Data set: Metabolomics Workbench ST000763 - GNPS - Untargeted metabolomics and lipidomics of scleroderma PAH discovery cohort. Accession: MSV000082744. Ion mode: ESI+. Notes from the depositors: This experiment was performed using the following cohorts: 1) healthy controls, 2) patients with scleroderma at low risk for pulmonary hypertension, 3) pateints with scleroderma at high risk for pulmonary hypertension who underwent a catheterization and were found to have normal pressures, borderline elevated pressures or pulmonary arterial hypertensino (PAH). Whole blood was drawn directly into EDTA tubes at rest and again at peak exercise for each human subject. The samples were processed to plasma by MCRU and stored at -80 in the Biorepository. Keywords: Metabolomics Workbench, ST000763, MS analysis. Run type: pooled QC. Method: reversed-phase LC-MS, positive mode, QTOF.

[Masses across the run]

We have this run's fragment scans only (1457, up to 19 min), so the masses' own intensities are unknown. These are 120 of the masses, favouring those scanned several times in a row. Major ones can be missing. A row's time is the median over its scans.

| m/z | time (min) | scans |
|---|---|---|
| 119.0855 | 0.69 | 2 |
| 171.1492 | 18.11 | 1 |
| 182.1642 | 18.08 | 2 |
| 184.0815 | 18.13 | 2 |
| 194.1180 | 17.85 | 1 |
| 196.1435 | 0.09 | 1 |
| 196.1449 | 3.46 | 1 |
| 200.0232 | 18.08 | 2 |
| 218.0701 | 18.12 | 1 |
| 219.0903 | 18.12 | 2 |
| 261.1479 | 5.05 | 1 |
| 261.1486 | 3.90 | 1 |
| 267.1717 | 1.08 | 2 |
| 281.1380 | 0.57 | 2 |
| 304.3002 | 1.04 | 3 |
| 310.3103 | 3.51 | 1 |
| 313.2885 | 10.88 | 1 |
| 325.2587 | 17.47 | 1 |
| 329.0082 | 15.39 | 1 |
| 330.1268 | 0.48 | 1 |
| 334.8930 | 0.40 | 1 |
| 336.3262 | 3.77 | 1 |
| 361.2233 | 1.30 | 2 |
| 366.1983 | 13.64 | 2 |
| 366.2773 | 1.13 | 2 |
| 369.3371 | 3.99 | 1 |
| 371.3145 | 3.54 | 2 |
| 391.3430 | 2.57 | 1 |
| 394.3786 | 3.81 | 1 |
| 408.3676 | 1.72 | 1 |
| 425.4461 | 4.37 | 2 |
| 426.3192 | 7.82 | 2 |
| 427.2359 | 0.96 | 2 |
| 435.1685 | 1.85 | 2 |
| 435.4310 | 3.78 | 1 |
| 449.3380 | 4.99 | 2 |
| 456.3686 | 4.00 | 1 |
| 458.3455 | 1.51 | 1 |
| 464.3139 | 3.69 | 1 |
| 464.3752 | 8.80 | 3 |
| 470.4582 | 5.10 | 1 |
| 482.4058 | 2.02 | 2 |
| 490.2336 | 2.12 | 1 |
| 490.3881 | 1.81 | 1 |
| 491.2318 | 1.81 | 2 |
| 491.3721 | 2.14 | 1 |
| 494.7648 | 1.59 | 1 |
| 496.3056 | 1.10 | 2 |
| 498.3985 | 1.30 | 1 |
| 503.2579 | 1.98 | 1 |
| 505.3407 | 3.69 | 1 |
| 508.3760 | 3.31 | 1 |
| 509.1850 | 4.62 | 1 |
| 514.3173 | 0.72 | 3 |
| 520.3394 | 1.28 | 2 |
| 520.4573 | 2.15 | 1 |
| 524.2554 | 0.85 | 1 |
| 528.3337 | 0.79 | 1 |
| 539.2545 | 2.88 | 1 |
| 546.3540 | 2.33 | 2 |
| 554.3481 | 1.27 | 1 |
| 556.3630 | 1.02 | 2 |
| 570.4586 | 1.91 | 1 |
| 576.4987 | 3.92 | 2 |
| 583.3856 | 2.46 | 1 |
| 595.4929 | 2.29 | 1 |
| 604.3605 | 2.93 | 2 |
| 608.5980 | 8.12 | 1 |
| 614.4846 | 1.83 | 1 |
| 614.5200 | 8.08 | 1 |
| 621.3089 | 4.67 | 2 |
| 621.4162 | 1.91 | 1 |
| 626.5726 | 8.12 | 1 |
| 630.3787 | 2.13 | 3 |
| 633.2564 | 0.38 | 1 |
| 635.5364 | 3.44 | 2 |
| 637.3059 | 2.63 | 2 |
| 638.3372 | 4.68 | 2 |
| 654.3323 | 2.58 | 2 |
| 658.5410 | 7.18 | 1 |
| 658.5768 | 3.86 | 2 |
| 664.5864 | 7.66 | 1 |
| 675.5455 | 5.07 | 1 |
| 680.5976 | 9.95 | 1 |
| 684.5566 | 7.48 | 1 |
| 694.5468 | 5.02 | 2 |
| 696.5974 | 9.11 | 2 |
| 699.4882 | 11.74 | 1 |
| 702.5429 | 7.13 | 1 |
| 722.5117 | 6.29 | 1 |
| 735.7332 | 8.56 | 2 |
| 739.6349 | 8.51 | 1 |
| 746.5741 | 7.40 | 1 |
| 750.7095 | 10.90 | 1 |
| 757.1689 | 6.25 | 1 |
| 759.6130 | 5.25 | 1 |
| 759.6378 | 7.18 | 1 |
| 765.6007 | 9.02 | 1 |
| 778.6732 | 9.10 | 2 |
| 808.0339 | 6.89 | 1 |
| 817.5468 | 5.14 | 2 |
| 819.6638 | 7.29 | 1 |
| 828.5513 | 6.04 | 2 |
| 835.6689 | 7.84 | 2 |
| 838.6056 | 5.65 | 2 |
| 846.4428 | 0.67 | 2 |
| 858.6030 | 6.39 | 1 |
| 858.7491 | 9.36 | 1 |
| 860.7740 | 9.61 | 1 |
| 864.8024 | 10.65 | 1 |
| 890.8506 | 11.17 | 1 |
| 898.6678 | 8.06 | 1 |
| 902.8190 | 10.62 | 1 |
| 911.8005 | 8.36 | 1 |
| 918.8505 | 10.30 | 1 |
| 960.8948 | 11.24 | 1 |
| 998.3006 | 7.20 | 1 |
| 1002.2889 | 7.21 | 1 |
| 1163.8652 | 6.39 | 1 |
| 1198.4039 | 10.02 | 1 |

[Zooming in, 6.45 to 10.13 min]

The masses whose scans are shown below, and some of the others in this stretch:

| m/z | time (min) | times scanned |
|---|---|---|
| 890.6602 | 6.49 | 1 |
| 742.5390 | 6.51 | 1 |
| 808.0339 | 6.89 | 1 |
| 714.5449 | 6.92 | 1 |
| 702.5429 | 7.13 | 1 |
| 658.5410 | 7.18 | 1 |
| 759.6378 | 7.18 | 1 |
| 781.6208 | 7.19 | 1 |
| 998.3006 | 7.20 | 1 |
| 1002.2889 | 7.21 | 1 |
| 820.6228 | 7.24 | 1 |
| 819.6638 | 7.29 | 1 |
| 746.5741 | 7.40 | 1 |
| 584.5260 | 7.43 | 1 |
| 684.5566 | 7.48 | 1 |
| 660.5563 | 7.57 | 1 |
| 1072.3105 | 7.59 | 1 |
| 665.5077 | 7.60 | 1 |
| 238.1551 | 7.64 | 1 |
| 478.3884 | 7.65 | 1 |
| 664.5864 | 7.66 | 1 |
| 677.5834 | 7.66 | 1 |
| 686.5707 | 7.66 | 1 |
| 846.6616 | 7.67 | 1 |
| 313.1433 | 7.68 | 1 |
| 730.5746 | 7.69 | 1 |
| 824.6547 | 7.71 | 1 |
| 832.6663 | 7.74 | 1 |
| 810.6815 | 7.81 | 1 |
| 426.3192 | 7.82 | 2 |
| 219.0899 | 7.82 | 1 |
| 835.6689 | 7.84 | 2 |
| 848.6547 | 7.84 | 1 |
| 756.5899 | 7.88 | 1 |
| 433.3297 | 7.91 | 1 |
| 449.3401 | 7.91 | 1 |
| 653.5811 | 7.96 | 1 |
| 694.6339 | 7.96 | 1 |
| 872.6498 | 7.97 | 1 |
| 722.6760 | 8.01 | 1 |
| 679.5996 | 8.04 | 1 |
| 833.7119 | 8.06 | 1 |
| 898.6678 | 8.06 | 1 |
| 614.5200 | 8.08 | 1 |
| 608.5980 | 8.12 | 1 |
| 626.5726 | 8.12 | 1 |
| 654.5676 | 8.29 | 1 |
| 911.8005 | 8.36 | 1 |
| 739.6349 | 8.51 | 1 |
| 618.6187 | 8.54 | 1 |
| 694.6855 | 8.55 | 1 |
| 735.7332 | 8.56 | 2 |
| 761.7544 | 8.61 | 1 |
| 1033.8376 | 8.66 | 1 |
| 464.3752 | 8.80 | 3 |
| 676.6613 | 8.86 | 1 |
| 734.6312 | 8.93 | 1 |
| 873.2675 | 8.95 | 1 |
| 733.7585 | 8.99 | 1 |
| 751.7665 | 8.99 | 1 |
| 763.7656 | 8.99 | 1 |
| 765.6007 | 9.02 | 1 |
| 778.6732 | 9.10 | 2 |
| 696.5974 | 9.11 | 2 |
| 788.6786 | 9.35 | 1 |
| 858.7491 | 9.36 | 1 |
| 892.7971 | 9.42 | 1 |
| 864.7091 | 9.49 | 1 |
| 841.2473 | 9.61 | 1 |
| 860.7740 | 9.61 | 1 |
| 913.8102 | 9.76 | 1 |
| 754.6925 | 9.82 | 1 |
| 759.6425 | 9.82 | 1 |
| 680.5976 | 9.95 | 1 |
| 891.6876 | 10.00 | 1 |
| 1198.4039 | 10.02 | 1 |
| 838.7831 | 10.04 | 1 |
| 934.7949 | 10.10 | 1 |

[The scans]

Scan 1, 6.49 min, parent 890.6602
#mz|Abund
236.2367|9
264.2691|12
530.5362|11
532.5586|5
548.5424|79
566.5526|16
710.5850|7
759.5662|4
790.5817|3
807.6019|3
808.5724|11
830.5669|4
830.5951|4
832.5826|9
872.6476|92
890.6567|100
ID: Ion C48H92NO13+, likely [M+H]+ of C48H91NO13; structure open. Class: Sphingolipids. This scan alone may not settle the call.
Annotated peaks: 236.2367 C16H30N+; 264.2691 C18H34N+; 548.5424 C36H70NO2+; 566.5526 C36H72NO3+; 808.5724 C46H80O11+•; 830.5951 C45H84NO12+ (C3H8O lost); 832.5826 C44H82NO13+ (C4H10 lost); 872.6476 C48H90NO12+ (H2O lost); 890.6567 C48H92NO13+ precursor

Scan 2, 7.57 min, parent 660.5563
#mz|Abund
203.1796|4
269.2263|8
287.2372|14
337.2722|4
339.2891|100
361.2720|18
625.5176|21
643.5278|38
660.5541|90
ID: diacylglycerol; DG 18:1_20:4; C41H70O5; [M+NH4]+. Double-bond positions are not determined.
Annotated peaks: 203.1796 C15H23+; 269.2263 C20H29+; 287.2372 C20H31O+; 339.2891 C21H39O3+; 361.2720 C23H37O3+; 625.5176 C41H69O4+ (H2O + NH3 lost); 643.5278 C41H71O5+ (NH3 lost); 660.5541 C41H74NO5+ precursor

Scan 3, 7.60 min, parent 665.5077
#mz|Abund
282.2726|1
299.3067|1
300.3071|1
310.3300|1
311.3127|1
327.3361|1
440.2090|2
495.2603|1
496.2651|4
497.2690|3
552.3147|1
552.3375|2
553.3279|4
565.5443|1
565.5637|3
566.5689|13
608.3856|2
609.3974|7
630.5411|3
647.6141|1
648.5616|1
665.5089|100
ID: Appears at about the same time as scan 2, and together they fit one molecule, C41H70O5, as [M+NH4]+ there and [M+Na]+ here. That would make the ion C41H70NaO5+.

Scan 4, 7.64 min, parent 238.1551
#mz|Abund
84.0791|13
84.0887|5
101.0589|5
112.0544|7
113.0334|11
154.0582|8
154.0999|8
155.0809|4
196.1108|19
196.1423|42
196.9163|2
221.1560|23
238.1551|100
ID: Ion formula probably C12H20N3O2+. This scan alone may not settle the call.

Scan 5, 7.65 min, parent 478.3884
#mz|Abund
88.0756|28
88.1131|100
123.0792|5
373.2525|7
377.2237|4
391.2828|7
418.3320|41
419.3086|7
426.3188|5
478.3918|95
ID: Ion formula probably C29H52NO4+. This scan alone may not settle the call.
Annotated peaks: 88.0756 C4H10NO+; 88.1131 C5H14N+; 391.2828 C24H39O4+ (C5H13N lost); 418.3320 C26H44NO3+ (C3H8O lost); 478.3918 C29H52NO4+ precursor

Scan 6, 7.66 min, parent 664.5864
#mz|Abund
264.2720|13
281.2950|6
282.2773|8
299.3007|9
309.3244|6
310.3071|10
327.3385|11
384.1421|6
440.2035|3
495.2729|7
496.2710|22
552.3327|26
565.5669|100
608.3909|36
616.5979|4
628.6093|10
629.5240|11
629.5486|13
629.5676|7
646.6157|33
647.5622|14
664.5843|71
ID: Mass differences fit NH3 to 647.5622, H2O + NH3 to 629.5486, HCl to 628.6093. No formula scored well. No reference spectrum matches.

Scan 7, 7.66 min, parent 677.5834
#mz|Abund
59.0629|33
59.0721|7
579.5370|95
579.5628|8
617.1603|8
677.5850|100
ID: Ion formula probably C41H77N2O5+. This ion alone may not settle the call.
Annotated peaks: 579.5370 C37H71O4+ (C4H6N2O lost); 579.5628 C40H71N2+; 677.5850 C41H77N2O5+ precursor

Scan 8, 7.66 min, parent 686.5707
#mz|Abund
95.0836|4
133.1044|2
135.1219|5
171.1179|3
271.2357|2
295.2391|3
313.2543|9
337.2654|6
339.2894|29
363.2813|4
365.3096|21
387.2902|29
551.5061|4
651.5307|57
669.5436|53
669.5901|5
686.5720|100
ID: Composition C43H76NO5+; not identified further. Class: Glycerolipids.
Annotated peaks: 171.1179 C13H15+; 313.2543 C22H33O+; 339.2894 C21H39O3+; 365.3096 C26H39N+•; 387.2902 C25H39O3+; 551.5061 C35H67O4+ (C8H9NO lost); 669.5436 C43H73O5+ (NH3 lost); 686.5720 C43H76NO5+ precursor

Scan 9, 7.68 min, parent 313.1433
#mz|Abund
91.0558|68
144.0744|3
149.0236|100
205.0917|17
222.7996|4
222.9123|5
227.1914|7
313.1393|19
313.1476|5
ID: [M+H]+ of C19H20O4; probably Benzyl butyl phthalate, CCCCOC(=O)c1ccccc1C(=O)OCc1ccccc1 or a near isomer. Class: Benzene and substituted derivatives. This scan alone may not settle the call.
Annotated peaks: 149.0236 C8H5O3+ (C11H16O lost); 313.1476 C19H21O4+ precursor

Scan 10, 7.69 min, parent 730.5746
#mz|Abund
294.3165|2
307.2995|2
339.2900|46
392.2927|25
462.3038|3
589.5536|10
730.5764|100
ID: A weak lead: PE O-36:2, C41H80NO7P, [M+H]+.
Annotated peaks: 294.3165 C20H40N+; 339.2900 C21H39O3+; 392.2927 C20H43NO4P+; 589.5536 C39H73O3+ (C2H8NO4P lost); 730.5764 C41H81NO7P+ precursor

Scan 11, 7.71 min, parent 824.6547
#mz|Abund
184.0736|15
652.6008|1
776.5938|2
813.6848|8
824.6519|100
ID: Ion C48H91NO7P+, likely [M+H]+ of C48H90NO7P; structure open.
Annotated peaks: 184.0736 C5H15NO4P+; 776.5938 C46H83NO6P+; 824.6519 C48H91NO7P+ precursor

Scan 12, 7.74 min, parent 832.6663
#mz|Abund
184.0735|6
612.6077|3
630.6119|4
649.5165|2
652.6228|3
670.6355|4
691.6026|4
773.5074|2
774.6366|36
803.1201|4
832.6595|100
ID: A weak lead: HexCer 42:2;O2, C48H91NO8, [M+Na]+. This ion alone may not settle the call.
Annotated peaks: 652.6228 C41H82NO4+ (C7H9NaO4 lost); 670.6355 C41H84NO5+ (C7H7NaO3 lost); 832.6595 C48H91NNaO8+ precursor

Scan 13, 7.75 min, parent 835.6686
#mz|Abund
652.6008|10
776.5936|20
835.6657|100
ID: [M+Na]+ of SM 42:2;O2, C47H93N2O6P.
Annotated peaks: 776.5936 C44H84NNaO6P+ (C3H9N lost); 835.6657 C47H93N2NaO6P+ precursor

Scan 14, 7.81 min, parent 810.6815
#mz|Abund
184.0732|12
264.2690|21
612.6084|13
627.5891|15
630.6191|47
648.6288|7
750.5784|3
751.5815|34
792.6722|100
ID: Comes out with scan 12, and together they fit one molecule, C48H91NO8, as [M+Na]+ there and [M+H]+ here. A weak lead: HexCer 42:2;O2, C48H91NO8, [M+H]+.
Annotated peaks: 264.2690 C18H34N+; 612.6084 C42H78NO+ (C6H14O7 lost); 630.6191 C42H80NO2+ (C6H12O6 lost); 648.6288 C42H82NO3+ (C6H10O5 lost); 792.6722 C48H90NO7+ (H2O lost)

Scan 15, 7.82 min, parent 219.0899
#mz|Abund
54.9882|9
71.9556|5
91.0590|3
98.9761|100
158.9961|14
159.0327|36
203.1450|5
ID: Likely metal adduct ion.

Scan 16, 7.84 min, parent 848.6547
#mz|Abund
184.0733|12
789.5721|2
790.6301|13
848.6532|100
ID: Ion formula probably C50H91NO7P+.

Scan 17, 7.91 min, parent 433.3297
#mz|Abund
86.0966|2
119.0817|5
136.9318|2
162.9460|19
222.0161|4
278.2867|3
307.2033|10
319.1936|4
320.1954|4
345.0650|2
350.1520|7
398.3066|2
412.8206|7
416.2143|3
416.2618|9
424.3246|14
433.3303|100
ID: By mass alone: 119.0817 C4H11N2O2+, 86.0966 C5H12N+. No formula scored well. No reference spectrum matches.

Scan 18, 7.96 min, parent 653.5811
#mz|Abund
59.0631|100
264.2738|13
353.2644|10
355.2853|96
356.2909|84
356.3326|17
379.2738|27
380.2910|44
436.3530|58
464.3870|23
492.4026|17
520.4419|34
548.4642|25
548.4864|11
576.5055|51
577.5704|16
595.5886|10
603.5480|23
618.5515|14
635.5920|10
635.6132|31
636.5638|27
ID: Ion formula probably C39H77N2O5+. This scan alone may not settle the call.

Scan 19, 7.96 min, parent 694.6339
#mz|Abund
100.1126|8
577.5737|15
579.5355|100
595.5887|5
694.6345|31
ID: Ion formula probably C43H84NO5+.
Annotated peaks: 100.1126 C6H14N+; 577.5737 C42H73+; 579.5355 C37H71O4+ (C6H13NO lost); 694.6345 C43H84NO5+ precursor

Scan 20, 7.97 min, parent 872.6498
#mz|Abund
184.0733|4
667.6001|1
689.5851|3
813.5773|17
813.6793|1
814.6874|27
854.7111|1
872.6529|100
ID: Composition C50H92NNaO7P+; not identified further.

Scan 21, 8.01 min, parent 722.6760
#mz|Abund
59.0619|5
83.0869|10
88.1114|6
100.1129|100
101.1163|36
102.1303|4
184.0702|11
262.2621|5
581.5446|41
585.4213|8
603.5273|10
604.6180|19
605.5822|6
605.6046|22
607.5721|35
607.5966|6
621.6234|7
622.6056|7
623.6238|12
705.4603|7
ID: By mass alone: 100.1129 C6H14N+, 88.1114 C5H14N+. No formula scored well. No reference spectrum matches.

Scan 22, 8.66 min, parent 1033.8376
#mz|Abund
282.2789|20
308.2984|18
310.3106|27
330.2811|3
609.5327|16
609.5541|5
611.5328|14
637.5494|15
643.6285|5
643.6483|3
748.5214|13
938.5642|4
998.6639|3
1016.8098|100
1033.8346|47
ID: Ion formula probably C61H114N2O8P+.
Candidates for C61H110NO8P [M+NH4]+, with the chance of each: CCC=CCC=CCC=CCC=CCC=CCCCCCCCCCCCCCCCCCCCCCC(=O)OCC(O)COP(=O)(O)OCCNC(=O)CCCCCCCCCC=CCCCCCC (0.14); CCCCC=CCCCCCCCCCCCCOCC(COP(=O)(O)OCCNC(=O)CCCCCCCCCC=CCCCCCC)OC(=O)CCCC=CCC=CCC=CCC=CCCCCC (0.12); none of these (0.74)
Annotated peaks: 282.2789 C18H36NO+; 310.3106 C20H40NO+; 1016.8098 C61H111NO8P+ (NH3 lost); 1033.8346 C61H114N2O8P+ precursor

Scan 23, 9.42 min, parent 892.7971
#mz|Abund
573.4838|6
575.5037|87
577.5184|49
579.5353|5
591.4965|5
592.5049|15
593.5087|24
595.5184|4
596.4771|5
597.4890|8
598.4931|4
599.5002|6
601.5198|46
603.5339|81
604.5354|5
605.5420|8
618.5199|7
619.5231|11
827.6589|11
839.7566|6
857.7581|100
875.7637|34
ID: Ion C55H106NO7+, likely [M+NH4]+ of C55H102O7; structure open. Class: Glycerolipids.
Annotated peaks: 575.5037 C37H67O4+; 577.5184 C37H69O4+; 579.5353 C37H71O4+; 591.4965 C37H67O5+; 592.5049 C37H68O5+•; 603.5339 C39H71O4+; 857.7581 C55H101O6+ (H2O + NH3 lost)

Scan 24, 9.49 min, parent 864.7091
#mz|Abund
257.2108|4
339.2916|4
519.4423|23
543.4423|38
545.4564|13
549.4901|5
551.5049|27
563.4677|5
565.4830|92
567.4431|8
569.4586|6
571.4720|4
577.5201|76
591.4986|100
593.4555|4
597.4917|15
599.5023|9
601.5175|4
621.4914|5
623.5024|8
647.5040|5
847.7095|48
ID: Composition C55H94NO6+; not identified further. Class: Glycerolipids.
Annotated peaks: 519.4423 C33H59O4+; 543.4423 C35H59O4+; 545.4564 C35H61O4+; 549.4901 C35H65O4+; 551.5049 C35H67O4+; 563.4677 C35H63O5+; 565.4830 C35H65O5+; 567.4431 C37H59O4+; 569.4586 C37H61O4+; 571.4720 C37H63O4+; 577.5201 C37H69O4+; 591.4986 C37H67O5+; 593.4555 C39H61O4+; 597.4917 C39H65O4+; 599.5023 C39H67O4+; 621.4914 C41H65O4+; 623.5024 C41H67O4+; 647.5040 C43H67O4+; 847.7095 C55H93NO5+•

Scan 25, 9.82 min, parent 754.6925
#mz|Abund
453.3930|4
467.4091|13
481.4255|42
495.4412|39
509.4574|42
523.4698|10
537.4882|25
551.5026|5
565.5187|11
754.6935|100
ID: Lipid: TG 43:0 (C46H88O6, [M+NH4]+).
Annotated peaks: 453.3930 C28H53O4+; 467.4091 C29H55O4+; 481.4255 C30H57O4+; 495.4412 C31H59O4+; 509.4574 C32H61O4+; 523.4698 C33H63O4+; 537.4882 C34H65O4+; 551.5026 C35H67O4+; 565.5187 C36H69O4+ (C10H23NO2 lost); 754.6935 C46H92NO6+ precursor

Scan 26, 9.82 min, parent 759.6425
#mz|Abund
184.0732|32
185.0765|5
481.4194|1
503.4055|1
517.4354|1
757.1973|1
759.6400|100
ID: Comes out with scan 25, and together they fit one molecule, C46H88O6, as [M+NH4]+ there and [M+Na]+ here. Without that clue: Lipid: SM 38:1;O2 (C43H87N2O6P, [M+H]+). Only the total of carbons and double bonds is known.
Annotated peaks: 184.0732 C5H15NO4P+; 759.6400 C43H88N2O6P+ precursor

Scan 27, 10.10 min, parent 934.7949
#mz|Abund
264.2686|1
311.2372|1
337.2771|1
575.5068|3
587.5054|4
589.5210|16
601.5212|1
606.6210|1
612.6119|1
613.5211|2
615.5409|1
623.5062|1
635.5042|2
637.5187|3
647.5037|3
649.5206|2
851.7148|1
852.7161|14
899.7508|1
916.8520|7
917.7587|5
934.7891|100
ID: Ion C60H104NO6+, likely [M+NH4]+ of C60H100O6; structure open. Class: Glycerolipids.
Annotated peaks: 311.2372 C22H31O+; 587.5054 C38H67O4+; 589.5210 C38H69O4+; 601.5212 C39H69O4+; 612.6119 C42H78NO+; 613.5211 C40H69O4+; 635.5042 C42H67O4+; 637.5187 C42H69O4+; 647.5037 C43H67O4+; 649.5206 C43H69O4+; 851.7148 C55H95O6+ (C5H9N lost); 852.7161 C55H96O6+•; 917.7587 C60H101O6+ (NH3 lost); 934.7891 C60H104NO6+ precursor

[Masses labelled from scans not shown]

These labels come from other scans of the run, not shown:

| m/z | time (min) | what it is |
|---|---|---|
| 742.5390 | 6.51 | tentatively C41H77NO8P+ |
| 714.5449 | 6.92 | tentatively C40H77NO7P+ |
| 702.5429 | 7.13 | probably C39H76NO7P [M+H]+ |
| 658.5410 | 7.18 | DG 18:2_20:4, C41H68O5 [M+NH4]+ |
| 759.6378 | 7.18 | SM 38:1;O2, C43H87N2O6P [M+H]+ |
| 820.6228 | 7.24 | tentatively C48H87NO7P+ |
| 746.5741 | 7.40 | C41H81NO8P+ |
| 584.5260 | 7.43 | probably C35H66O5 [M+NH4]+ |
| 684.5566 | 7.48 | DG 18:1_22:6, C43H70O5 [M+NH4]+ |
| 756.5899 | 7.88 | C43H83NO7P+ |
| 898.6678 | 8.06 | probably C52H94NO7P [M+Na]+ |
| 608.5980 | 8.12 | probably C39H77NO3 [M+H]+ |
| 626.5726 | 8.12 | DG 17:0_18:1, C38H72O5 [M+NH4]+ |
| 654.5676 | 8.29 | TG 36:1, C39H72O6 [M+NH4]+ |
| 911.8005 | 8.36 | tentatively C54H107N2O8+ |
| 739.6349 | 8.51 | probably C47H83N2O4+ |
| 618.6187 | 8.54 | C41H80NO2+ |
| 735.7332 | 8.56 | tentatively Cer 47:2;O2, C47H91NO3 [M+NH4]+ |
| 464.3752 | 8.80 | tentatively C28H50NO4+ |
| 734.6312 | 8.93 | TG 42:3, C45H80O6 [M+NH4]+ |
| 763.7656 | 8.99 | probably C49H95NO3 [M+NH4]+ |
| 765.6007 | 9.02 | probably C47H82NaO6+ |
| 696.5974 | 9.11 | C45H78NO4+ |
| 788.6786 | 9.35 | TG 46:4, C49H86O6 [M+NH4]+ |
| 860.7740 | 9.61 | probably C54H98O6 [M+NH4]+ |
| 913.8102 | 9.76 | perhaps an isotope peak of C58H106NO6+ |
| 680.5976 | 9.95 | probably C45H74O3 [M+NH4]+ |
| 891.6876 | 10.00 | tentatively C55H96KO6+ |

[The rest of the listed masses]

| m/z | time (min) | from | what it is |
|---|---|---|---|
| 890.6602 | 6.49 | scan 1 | probably C48H91NO13 [M+H]+ |
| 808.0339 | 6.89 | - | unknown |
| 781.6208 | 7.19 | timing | probably [M+Na]+ of the molecule that gives 759.6378 (SM 38:1;O2) |
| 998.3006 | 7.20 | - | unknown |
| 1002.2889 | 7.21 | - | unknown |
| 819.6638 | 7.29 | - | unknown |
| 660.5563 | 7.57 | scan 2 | DG 18:1_20:4, C41H70O5 [M+NH4]+ |
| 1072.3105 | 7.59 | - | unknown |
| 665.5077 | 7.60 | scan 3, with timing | probably [M+Na]+ of the molecule that gives 660.5563 (DG 18:1_20:4) |
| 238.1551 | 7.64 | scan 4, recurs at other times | tentatively C12H20N3O2+ (perhaps background, or a peak's tail) |
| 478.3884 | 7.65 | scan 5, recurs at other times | tentatively C29H52NO4+ (perhaps background, or a peak's tail) |
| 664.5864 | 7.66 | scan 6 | unknown |
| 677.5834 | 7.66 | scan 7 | tentatively C41H77N2O5+ |
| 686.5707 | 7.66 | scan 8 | C43H76NO5+ |
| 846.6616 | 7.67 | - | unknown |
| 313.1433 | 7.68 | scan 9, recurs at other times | likely Benzyl butyl phthalate or an isomer, C19H20O4 [M+H]+, usually a lab contaminant (perhaps background, or a peak's tail) |
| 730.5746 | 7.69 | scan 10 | tentatively PE O-36:2, C41H80NO7P [M+H]+ |
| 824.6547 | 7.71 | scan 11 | probably C48H90NO7P [M+H]+ |
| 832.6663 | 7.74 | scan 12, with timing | probably [M+Na]+ of the molecule that gives 810.6815 (tentatively HexCer 42:2;O2) |
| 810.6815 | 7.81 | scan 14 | tentatively HexCer 42:2;O2, C48H91NO8 [M+H]+ |
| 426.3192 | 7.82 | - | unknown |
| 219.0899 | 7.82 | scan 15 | probably a metal adduct ion |
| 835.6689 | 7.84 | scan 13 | SM 42:2;O2, C47H93N2O6P [M+Na]+ |
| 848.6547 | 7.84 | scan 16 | tentatively C50H91NO7P+ |
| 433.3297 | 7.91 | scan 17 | unknown |
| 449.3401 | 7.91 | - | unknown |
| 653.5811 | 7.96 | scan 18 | tentatively C39H77N2O5+ |
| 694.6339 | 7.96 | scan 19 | tentatively C43H84NO5+ |
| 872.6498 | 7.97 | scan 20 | probably C50H92NNaO7P+ |
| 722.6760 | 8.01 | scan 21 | unknown |
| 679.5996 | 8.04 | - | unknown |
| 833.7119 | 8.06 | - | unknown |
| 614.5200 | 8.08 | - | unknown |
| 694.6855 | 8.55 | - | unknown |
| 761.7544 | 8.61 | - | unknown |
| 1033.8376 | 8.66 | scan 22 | tentatively C61H114N2O8P+ |
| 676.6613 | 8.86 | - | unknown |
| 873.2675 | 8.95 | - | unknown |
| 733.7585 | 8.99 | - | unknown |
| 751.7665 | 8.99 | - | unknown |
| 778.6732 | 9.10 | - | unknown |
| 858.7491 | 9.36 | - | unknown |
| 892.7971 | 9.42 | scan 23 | probably C55H102O7 [M+NH4]+ |
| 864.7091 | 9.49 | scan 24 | C55H94NO6+ |
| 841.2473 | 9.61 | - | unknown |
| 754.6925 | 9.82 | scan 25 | TG 43:0, C46H88O6 [M+NH4]+ |
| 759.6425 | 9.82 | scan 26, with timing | SM 38:1;O2, C43H87N2O6P [M+H]+, though it may just be [M+Na]+ of the molecule that gives 754.6925 (TG 43:0) |
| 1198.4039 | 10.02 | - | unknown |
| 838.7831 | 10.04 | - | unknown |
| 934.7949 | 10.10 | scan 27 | probably C60H100O6 [M+NH4]+ |

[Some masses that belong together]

- At 7.18 min, 2 masses probably come from one molecule, SM 38:1;O2 (C43H87N2O6P): 759.6378 [M+H]+ and 781.6208 [M+Na]+.
- At 7.57 min, 2 masses probably come from one molecule, DG 18:1_20:4 (C41H70O5): 660.5563 [M+NH4]+ and 665.5077 [M+Na]+.
- At 7.81 min, 2 masses probably come from one molecule, tentatively HexCer 42:2;O2 (C48H91NO8): 810.6815 [M+H]+ and 832.6663 [M+Na]+.